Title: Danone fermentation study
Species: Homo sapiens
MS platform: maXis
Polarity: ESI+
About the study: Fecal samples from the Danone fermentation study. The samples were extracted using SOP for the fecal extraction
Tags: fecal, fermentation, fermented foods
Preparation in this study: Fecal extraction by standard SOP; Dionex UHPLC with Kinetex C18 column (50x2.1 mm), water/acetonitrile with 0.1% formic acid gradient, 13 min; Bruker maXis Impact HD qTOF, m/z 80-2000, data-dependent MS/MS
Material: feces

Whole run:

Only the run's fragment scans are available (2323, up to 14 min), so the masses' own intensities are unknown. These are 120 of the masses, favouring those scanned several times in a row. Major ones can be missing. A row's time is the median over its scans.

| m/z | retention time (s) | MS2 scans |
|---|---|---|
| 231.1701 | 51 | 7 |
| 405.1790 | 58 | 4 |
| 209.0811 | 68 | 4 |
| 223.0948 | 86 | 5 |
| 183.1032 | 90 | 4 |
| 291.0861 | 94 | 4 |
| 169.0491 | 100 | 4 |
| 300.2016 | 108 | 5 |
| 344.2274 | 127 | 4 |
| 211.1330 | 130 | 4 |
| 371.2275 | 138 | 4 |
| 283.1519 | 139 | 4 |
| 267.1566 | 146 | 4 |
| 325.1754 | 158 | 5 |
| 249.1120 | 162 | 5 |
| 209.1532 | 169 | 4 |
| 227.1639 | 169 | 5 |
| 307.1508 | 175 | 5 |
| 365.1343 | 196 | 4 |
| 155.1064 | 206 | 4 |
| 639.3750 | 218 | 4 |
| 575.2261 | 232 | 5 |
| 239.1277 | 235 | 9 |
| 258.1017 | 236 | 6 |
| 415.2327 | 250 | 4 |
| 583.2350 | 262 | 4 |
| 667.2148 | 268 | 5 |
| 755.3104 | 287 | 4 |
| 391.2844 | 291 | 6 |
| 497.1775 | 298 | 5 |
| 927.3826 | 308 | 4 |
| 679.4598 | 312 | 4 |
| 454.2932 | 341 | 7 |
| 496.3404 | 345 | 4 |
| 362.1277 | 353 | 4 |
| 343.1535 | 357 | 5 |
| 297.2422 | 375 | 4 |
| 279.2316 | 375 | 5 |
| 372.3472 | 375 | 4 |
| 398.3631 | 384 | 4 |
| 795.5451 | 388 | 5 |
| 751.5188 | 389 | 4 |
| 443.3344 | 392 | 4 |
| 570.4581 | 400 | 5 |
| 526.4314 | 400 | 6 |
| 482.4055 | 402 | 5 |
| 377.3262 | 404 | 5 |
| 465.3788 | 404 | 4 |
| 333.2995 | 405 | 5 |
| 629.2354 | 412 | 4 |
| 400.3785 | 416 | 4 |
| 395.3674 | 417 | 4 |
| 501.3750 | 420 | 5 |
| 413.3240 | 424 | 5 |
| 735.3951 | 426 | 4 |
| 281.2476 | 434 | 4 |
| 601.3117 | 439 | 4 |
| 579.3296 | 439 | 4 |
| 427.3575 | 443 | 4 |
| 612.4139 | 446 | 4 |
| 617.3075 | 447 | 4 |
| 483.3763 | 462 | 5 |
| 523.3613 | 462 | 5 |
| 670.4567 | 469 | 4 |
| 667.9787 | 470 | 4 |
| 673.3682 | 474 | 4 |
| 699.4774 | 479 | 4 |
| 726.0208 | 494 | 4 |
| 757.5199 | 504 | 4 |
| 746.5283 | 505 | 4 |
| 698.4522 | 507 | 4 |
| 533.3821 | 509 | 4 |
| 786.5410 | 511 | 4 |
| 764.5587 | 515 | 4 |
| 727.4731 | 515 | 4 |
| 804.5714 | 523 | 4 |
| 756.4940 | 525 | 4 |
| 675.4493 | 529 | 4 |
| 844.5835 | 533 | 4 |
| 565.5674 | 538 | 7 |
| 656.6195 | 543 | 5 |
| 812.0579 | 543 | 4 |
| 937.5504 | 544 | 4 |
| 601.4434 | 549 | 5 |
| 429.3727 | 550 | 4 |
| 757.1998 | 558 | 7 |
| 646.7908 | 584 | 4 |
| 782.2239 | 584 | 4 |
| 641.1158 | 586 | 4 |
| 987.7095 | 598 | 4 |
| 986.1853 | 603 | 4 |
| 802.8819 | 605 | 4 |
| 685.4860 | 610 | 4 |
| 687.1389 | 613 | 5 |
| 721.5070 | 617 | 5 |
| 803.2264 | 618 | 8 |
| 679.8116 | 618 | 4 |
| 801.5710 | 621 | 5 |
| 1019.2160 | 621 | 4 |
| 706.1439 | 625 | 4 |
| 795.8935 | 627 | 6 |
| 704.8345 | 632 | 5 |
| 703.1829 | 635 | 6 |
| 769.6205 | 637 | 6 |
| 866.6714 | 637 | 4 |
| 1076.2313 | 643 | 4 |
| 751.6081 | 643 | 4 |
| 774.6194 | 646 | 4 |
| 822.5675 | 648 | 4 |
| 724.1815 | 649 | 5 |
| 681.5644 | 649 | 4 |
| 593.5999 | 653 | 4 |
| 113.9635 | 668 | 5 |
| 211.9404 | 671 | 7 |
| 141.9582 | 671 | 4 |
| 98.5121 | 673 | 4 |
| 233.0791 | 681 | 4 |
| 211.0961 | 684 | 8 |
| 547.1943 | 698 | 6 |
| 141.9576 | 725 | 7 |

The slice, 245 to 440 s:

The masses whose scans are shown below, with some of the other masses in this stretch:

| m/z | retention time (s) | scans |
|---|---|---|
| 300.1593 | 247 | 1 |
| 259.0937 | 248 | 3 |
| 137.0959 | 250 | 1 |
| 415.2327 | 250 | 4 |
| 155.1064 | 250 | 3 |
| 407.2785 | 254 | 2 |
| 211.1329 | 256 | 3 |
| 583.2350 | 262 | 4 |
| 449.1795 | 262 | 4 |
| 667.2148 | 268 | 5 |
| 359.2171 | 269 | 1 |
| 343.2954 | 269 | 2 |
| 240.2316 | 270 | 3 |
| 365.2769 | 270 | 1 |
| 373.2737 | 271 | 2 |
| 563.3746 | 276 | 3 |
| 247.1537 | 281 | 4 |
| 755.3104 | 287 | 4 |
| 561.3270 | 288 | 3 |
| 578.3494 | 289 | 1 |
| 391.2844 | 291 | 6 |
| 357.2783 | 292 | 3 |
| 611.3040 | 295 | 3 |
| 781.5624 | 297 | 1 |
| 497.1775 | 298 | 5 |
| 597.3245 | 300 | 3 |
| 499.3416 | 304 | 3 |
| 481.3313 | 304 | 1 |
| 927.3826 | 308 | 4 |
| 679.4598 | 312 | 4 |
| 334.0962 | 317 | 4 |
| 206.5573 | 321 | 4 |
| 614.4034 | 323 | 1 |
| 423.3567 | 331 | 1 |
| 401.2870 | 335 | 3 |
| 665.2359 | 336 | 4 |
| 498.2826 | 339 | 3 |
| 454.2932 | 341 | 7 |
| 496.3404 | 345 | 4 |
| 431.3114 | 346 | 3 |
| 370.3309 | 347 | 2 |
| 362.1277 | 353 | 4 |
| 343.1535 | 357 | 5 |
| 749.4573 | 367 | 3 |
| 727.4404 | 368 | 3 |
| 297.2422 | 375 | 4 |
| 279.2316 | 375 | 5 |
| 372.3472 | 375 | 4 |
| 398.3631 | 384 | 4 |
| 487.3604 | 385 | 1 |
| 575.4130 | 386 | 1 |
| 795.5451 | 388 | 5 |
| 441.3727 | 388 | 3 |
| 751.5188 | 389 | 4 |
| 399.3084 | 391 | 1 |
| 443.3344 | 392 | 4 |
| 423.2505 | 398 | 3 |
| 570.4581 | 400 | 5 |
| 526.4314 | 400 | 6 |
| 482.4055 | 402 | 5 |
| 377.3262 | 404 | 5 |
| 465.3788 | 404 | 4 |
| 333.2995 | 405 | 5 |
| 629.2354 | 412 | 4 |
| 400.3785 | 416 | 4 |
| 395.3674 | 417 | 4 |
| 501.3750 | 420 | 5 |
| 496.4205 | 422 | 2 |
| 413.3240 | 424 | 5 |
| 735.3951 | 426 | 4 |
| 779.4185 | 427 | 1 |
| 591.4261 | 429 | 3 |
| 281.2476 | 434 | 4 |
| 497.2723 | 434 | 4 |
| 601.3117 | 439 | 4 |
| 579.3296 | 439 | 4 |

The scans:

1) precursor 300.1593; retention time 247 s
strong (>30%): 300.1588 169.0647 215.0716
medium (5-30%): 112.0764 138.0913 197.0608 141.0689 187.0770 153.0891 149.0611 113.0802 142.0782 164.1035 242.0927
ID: The ion is C18H22NO3+.
Peak assignments: 112.0764 = C6H10NO+ (C12H12O2 lost); 138.0913 = C8H12NO+ (C10H10O2 lost); 141.0689 = C11H9+ (C7H13NO3 lost); 142.0782 = C11H10+•; 169.0647 = C12H9O+ (C6H13NO2 lost); 242.0927 = C15H14O3+•; 300.1588 = precursor
Ranked candidates: C[N+]1(C)CCC23c4c5ccc(O)c4OC2C(O)C=CC3C1C5 as [M]+, p=0.14; 4-[(cyclopentylamino)-phenylmethyl]benzene-1,2,3-triol, Oc1ccc(C(NC2CCCC2)c2ccccc2)c(O)c1O as [M+H]+, p=0.04; none of these, p=0.82

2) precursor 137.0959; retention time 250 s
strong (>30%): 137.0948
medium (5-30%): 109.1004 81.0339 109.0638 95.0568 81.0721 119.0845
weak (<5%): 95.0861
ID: The ion is C9H13O+.
Peak assignments: 81.0339 = C5H5O+ (C4H8 lost); 95.0861 = C7H11+ (C2H2O lost); 109.0638 = C7H9O+ (C2H4 lost); 109.1004 = C8H13+ (CO lost); 119.0845 = C9H11+ (H2O lost); 137.0948 = precursor

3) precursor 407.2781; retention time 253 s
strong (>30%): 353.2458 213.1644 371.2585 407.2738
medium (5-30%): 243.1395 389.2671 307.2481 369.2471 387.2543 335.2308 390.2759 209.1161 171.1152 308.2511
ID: The ion is C24H39O5+. Class: Steroids and steroid derivatives.
Peak assignments: 209.1161 = C12H17O3+ (C12H22O2 lost); 213.1644 = C16H21+ (C8H18O5 lost); 307.2481 = C16H35O5+ (C8H4 lost); 353.2458 = C24H33O2+ (3 H2O lost); 371.2585 = C24H35O3+ (2 H2O lost); 389.2671 = C24H37O4+ (H2O lost); 390.2759 = C24H38O4+•; 407.2738 = precursor

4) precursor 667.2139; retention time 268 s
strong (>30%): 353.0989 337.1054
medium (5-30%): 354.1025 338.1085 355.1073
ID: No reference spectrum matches. Candidate ion formulas, none certain: C36H36NaO11+ 0.21.

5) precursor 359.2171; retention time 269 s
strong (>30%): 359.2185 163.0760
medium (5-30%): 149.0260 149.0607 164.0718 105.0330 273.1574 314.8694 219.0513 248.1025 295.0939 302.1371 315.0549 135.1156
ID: Best ion formula, uncertain: C20H32NaO4+. This scan alone may not settle the call.

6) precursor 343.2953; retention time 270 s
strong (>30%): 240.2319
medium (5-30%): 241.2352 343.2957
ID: The ion is C19H39N2O3+.
Peak assignments: 240.2319 = C15H30NO+ (C4H9NO2 lost); 343.2957 = precursor

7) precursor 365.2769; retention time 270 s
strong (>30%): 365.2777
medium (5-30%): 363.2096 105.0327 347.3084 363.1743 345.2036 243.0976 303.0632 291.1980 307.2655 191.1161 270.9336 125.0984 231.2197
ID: Best ion formula, uncertain: C19H38N2NaO3+. This scan alone may not settle the call.

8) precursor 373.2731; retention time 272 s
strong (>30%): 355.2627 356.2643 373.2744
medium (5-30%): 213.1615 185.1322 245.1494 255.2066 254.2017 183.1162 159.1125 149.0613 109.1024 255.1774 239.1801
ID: The ion is C24H37O3+.
Peak assignments: 183.1162 = C14H15+ (C10H22O3 lost); 185.1322 = C14H17+ (C10H20O3 lost); 239.1801 = C18H23+ (C6H14O3 lost); 355.2627 = C24H35O2+ (H2O lost); 373.2744 = precursor

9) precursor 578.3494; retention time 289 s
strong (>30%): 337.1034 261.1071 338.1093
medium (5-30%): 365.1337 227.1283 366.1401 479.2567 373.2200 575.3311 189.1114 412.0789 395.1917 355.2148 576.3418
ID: Best ion formula, uncertain: C28H52NO11+.

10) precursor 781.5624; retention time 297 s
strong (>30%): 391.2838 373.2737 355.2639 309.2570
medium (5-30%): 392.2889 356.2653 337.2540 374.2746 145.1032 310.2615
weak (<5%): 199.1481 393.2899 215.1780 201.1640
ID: The ion is C48H77O8+. Class: Steroids and steroid derivatives.
Peak assignments: 199.1481 = C15H19+; 309.2570 = C23H33+; 355.2639 = C24H35O2+; 373.2737 = C24H37O3+; 391.2838 = C24H39O4+

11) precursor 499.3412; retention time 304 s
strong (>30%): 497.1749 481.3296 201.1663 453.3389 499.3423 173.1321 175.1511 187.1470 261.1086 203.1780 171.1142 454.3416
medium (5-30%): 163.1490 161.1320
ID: The ion is C31H47O5+.

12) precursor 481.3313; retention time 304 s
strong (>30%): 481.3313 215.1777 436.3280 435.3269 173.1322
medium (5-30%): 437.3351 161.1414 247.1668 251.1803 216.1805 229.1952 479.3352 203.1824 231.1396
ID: The ion is C31H45O4+. Another ion of the same compound would help confirm this.

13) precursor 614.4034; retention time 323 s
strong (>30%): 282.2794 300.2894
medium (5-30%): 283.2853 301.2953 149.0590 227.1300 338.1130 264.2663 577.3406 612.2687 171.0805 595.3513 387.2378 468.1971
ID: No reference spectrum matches. Candidate ion formulas, none certain: C36H56NO7+ 0.31.

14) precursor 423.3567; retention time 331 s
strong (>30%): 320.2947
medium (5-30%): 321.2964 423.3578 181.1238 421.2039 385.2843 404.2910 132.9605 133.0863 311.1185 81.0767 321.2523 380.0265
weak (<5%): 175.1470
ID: Best ion formula, uncertain: C25H47N2O3+.
Peak assignments: 175.1470 = C13H19+; 320.2947 = C21H38NO+ (C4H9NO2 lost); 321.2523 = C19H33N2O2+ (C6H14O lost); 423.3578 = precursor
Ranked candidates: CCCCCC=CCC=CCCCCCCCC(=O)NCCC[N+](C)(C)CC(=O)[O-] as [M+H]+, p=0.19; CCCCCCC(O)CC=CCCCCCCCC(=O)NCCC[N+](C)(C)CC(=O)[O-] as [M+H-H2O]+, p=0.16; none of these, p=0.65

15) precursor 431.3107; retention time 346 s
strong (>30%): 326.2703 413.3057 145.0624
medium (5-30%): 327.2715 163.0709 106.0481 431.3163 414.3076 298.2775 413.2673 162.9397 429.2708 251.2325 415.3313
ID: Best ion formula, uncertain: C22H43N2O6+. This scan alone may not settle the call.

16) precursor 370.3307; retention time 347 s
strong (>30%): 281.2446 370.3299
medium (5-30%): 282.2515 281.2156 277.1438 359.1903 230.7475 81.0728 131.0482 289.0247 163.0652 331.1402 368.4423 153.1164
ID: The ion is C22H44NO3+. This scan alone may not settle the call. Much of the strong signal is not assigned to this ion.

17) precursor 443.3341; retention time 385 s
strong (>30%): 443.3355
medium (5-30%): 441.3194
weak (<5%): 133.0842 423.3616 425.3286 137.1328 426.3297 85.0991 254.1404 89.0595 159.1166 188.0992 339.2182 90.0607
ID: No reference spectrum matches. Formula: undetermined. Low-mass fragments fit 159.1166 C12H15+, 137.1328 C10H17+, 89.0595 C4H9O2+.

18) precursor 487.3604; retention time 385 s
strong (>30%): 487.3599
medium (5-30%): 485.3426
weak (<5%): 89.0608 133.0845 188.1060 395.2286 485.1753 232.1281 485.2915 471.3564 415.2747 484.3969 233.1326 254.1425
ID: Best ion formula, uncertain: C25H52NaO7+. Another ion of the same compound would help confirm this.

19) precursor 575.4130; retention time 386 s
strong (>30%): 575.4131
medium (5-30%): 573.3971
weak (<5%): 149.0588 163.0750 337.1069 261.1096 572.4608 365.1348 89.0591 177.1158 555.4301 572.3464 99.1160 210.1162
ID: Best ion formula, uncertain: C29H60NaO9+. Another ion of the same compound would help confirm this.

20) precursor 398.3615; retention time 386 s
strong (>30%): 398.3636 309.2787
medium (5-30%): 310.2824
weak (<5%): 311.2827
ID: Best ion formula, uncertain: C24H48NO3+. This scan alone may not settle the call.
Peak assignments: 309.2787 = C20H37O2+ (C4H11NO lost); 398.3636 = precursor

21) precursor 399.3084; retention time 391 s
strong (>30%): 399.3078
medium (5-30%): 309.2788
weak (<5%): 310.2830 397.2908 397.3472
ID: C21H44NaO5+; most likely C21H44O5 as [M+Na]+. No structure assigned. Another ion of the same compound would help confirm this.
Peak assignments: 309.2788 = C20H37O2+; 399.3078 = precursor

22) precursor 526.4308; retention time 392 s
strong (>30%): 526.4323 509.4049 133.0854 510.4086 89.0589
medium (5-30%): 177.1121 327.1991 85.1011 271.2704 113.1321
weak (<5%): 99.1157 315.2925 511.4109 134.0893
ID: C27H60NO8+; most likely C27H56O8 as [M+NH4]+. No structure assigned.
Peak assignments: 85.1011 = C6H13+; 99.1157 = C7H15+; 113.1321 = C8H17+; 327.1991 = C14H31O8+ (C13H29N lost); 509.4049 = C27H57O8+ (NH3 lost); 526.4323 = precursor
Ranked candidates for C27H56O8 [M+NH4]+: CCCCCCCCCCCCCOCCOCCOCCOCCOCCOCCOCCO, p=0.23; CC(C)CCCCCCCCCCOCCOCCOCCOCCOCCOCCOCCO, p=0.16; none of these, p=0.61

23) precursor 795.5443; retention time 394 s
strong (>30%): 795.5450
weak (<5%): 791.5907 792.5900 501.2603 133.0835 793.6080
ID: Best ion formula, uncertain: C39H80NaO14+. Another ion of the same compound would help confirm this.

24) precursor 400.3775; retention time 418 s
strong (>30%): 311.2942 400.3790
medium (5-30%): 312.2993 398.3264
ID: Best ion formula, uncertain: C24H50NO3+. This scan alone may not settle the call.
Peak assignments: 311.2942 = C20H39O2+ (C4H11NO lost); 400.3790 = precursor

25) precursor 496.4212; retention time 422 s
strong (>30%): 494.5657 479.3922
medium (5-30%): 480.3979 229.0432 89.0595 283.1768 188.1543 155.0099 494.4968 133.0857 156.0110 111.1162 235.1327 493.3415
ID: Best ion formula, uncertain: C26H58NO7+. This scan alone may not settle the call.

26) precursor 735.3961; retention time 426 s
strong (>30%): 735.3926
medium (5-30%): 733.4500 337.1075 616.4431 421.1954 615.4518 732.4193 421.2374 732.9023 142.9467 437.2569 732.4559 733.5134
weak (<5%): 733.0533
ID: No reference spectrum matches. Formula: undetermined.

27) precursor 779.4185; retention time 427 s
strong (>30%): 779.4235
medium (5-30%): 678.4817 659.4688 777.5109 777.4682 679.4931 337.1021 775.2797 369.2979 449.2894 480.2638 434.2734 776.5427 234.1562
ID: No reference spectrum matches. Formula: undetermined.

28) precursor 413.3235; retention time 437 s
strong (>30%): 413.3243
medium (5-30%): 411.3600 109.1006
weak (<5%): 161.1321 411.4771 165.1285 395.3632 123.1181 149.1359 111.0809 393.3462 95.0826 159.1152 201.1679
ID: Best ion formula, uncertain: C22H46NaO5+. Another ion of the same compound would help confirm this.

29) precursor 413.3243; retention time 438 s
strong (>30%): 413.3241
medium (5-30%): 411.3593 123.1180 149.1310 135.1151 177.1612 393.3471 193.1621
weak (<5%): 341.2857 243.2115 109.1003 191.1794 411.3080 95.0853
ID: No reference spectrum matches. Formula: undetermined. Low-mass fragments fit 109.1003 C8H13+, 95.0853 C7H11+.

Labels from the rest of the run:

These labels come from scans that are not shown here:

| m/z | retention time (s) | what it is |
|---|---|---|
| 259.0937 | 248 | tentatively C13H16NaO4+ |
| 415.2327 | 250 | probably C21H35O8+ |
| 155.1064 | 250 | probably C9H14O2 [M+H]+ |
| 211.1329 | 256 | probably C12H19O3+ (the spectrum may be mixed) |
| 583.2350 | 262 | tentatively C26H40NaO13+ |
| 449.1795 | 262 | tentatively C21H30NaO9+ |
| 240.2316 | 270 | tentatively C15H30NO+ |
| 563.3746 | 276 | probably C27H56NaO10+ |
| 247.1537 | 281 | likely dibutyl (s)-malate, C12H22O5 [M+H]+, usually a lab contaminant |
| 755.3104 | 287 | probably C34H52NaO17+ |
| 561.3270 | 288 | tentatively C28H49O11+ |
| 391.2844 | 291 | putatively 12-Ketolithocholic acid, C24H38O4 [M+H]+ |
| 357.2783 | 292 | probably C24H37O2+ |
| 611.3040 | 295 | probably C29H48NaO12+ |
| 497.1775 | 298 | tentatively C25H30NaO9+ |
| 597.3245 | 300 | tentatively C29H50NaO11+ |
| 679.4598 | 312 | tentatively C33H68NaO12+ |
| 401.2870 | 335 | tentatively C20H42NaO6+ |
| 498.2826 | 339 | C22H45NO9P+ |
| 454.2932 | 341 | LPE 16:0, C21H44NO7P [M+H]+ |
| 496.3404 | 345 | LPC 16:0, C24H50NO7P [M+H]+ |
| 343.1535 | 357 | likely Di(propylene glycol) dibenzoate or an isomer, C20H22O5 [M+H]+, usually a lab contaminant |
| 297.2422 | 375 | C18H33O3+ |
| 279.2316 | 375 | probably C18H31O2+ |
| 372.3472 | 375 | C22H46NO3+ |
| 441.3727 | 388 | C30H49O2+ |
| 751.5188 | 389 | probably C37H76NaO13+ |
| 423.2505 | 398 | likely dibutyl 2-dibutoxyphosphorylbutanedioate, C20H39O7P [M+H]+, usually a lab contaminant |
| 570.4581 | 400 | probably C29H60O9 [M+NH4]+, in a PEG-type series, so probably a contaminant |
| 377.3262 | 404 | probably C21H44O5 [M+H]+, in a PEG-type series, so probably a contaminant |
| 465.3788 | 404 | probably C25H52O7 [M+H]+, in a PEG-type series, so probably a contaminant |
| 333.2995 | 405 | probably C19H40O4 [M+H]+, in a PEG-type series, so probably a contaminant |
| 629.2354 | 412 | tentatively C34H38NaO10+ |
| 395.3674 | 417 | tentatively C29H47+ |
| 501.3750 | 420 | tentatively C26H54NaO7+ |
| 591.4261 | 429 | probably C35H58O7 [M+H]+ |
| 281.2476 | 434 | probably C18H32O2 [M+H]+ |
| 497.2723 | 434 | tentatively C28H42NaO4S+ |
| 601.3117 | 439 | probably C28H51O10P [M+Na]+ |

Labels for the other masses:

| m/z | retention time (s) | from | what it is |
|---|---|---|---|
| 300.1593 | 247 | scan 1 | C18H22NO3+ |
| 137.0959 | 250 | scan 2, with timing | probably [M+H-H2O]+ of the molecule that gives 155.1064 (C9H14O2) |
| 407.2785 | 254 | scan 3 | C24H39O5+ |
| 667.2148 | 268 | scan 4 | no label |
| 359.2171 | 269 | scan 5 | tentatively C20H32NaO4+ |
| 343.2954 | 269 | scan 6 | C19H39N2O3+ |
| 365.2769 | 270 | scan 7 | tentatively C19H38N2NaO3+ |
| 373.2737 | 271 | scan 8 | C24H37O3+ |
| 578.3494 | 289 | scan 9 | tentatively C28H52NO11+ |
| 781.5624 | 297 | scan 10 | C48H77O8+ |
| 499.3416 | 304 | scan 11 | probably C31H47O5+ |
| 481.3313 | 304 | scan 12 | probably C31H45O4+ |
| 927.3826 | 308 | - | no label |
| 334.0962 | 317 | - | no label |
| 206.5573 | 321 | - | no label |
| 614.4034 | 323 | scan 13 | no label |
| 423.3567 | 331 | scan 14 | tentatively C25H47N2O3+ |
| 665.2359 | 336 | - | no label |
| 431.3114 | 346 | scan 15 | tentatively C22H43N2O6+ |
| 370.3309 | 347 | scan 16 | probably C22H44NO3+ (the spectrum may be mixed) |
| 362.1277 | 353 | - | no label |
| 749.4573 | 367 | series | likely a PEG-type polymer or detergent, one of a series with steps of C2H4O |
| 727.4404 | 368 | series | likely a PEG-type polymer or detergent, one of a series with steps of C2H4O |
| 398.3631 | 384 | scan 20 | tentatively C24H48NO3+ |
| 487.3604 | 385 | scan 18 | tentatively C25H52NaO7+ |
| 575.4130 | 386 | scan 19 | tentatively C29H60NaO9+ |
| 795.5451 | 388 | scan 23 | tentatively C39H80NaO14+ |
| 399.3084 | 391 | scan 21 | probably C21H44O5 [M+Na]+ |
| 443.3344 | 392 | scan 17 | no label |
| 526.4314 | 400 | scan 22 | probably C27H56O8 [M+NH4]+, in a PEG-type series, so probably a contaminant |
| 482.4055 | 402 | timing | probably [M+NH4]+ of the molecule that gives 465.3788 (C25H52O7), in a PEG-type series, so probably a contaminant |
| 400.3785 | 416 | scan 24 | tentatively C24H50NO3+ |
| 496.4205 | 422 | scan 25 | tentatively C26H58NO7+ |
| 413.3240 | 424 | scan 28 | tentatively C22H46NaO5+ |
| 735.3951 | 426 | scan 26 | no label |
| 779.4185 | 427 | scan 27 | no label |
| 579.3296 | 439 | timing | probably [M+H]+ of the molecule that gives 601.3117 (C28H51O10P) |

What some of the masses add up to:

- At 250 s, 2 masses probably come from one molecule, C9H14O2: 155.1064 [M+H]+ and 137.0959 [M+H-H2O]+.
- At 404 s, 2 masses probably come from one molecule, C25H52O7, in a PEG-type series, so probably a contaminant: 465.3788 [M+H]+ and 482.4055 [M+NH4]+.
- At 439 s, 2 masses probably come from one molecule, C28H51O10P: 601.3117 [M+Na]+ and 579.3296 [M+H]+.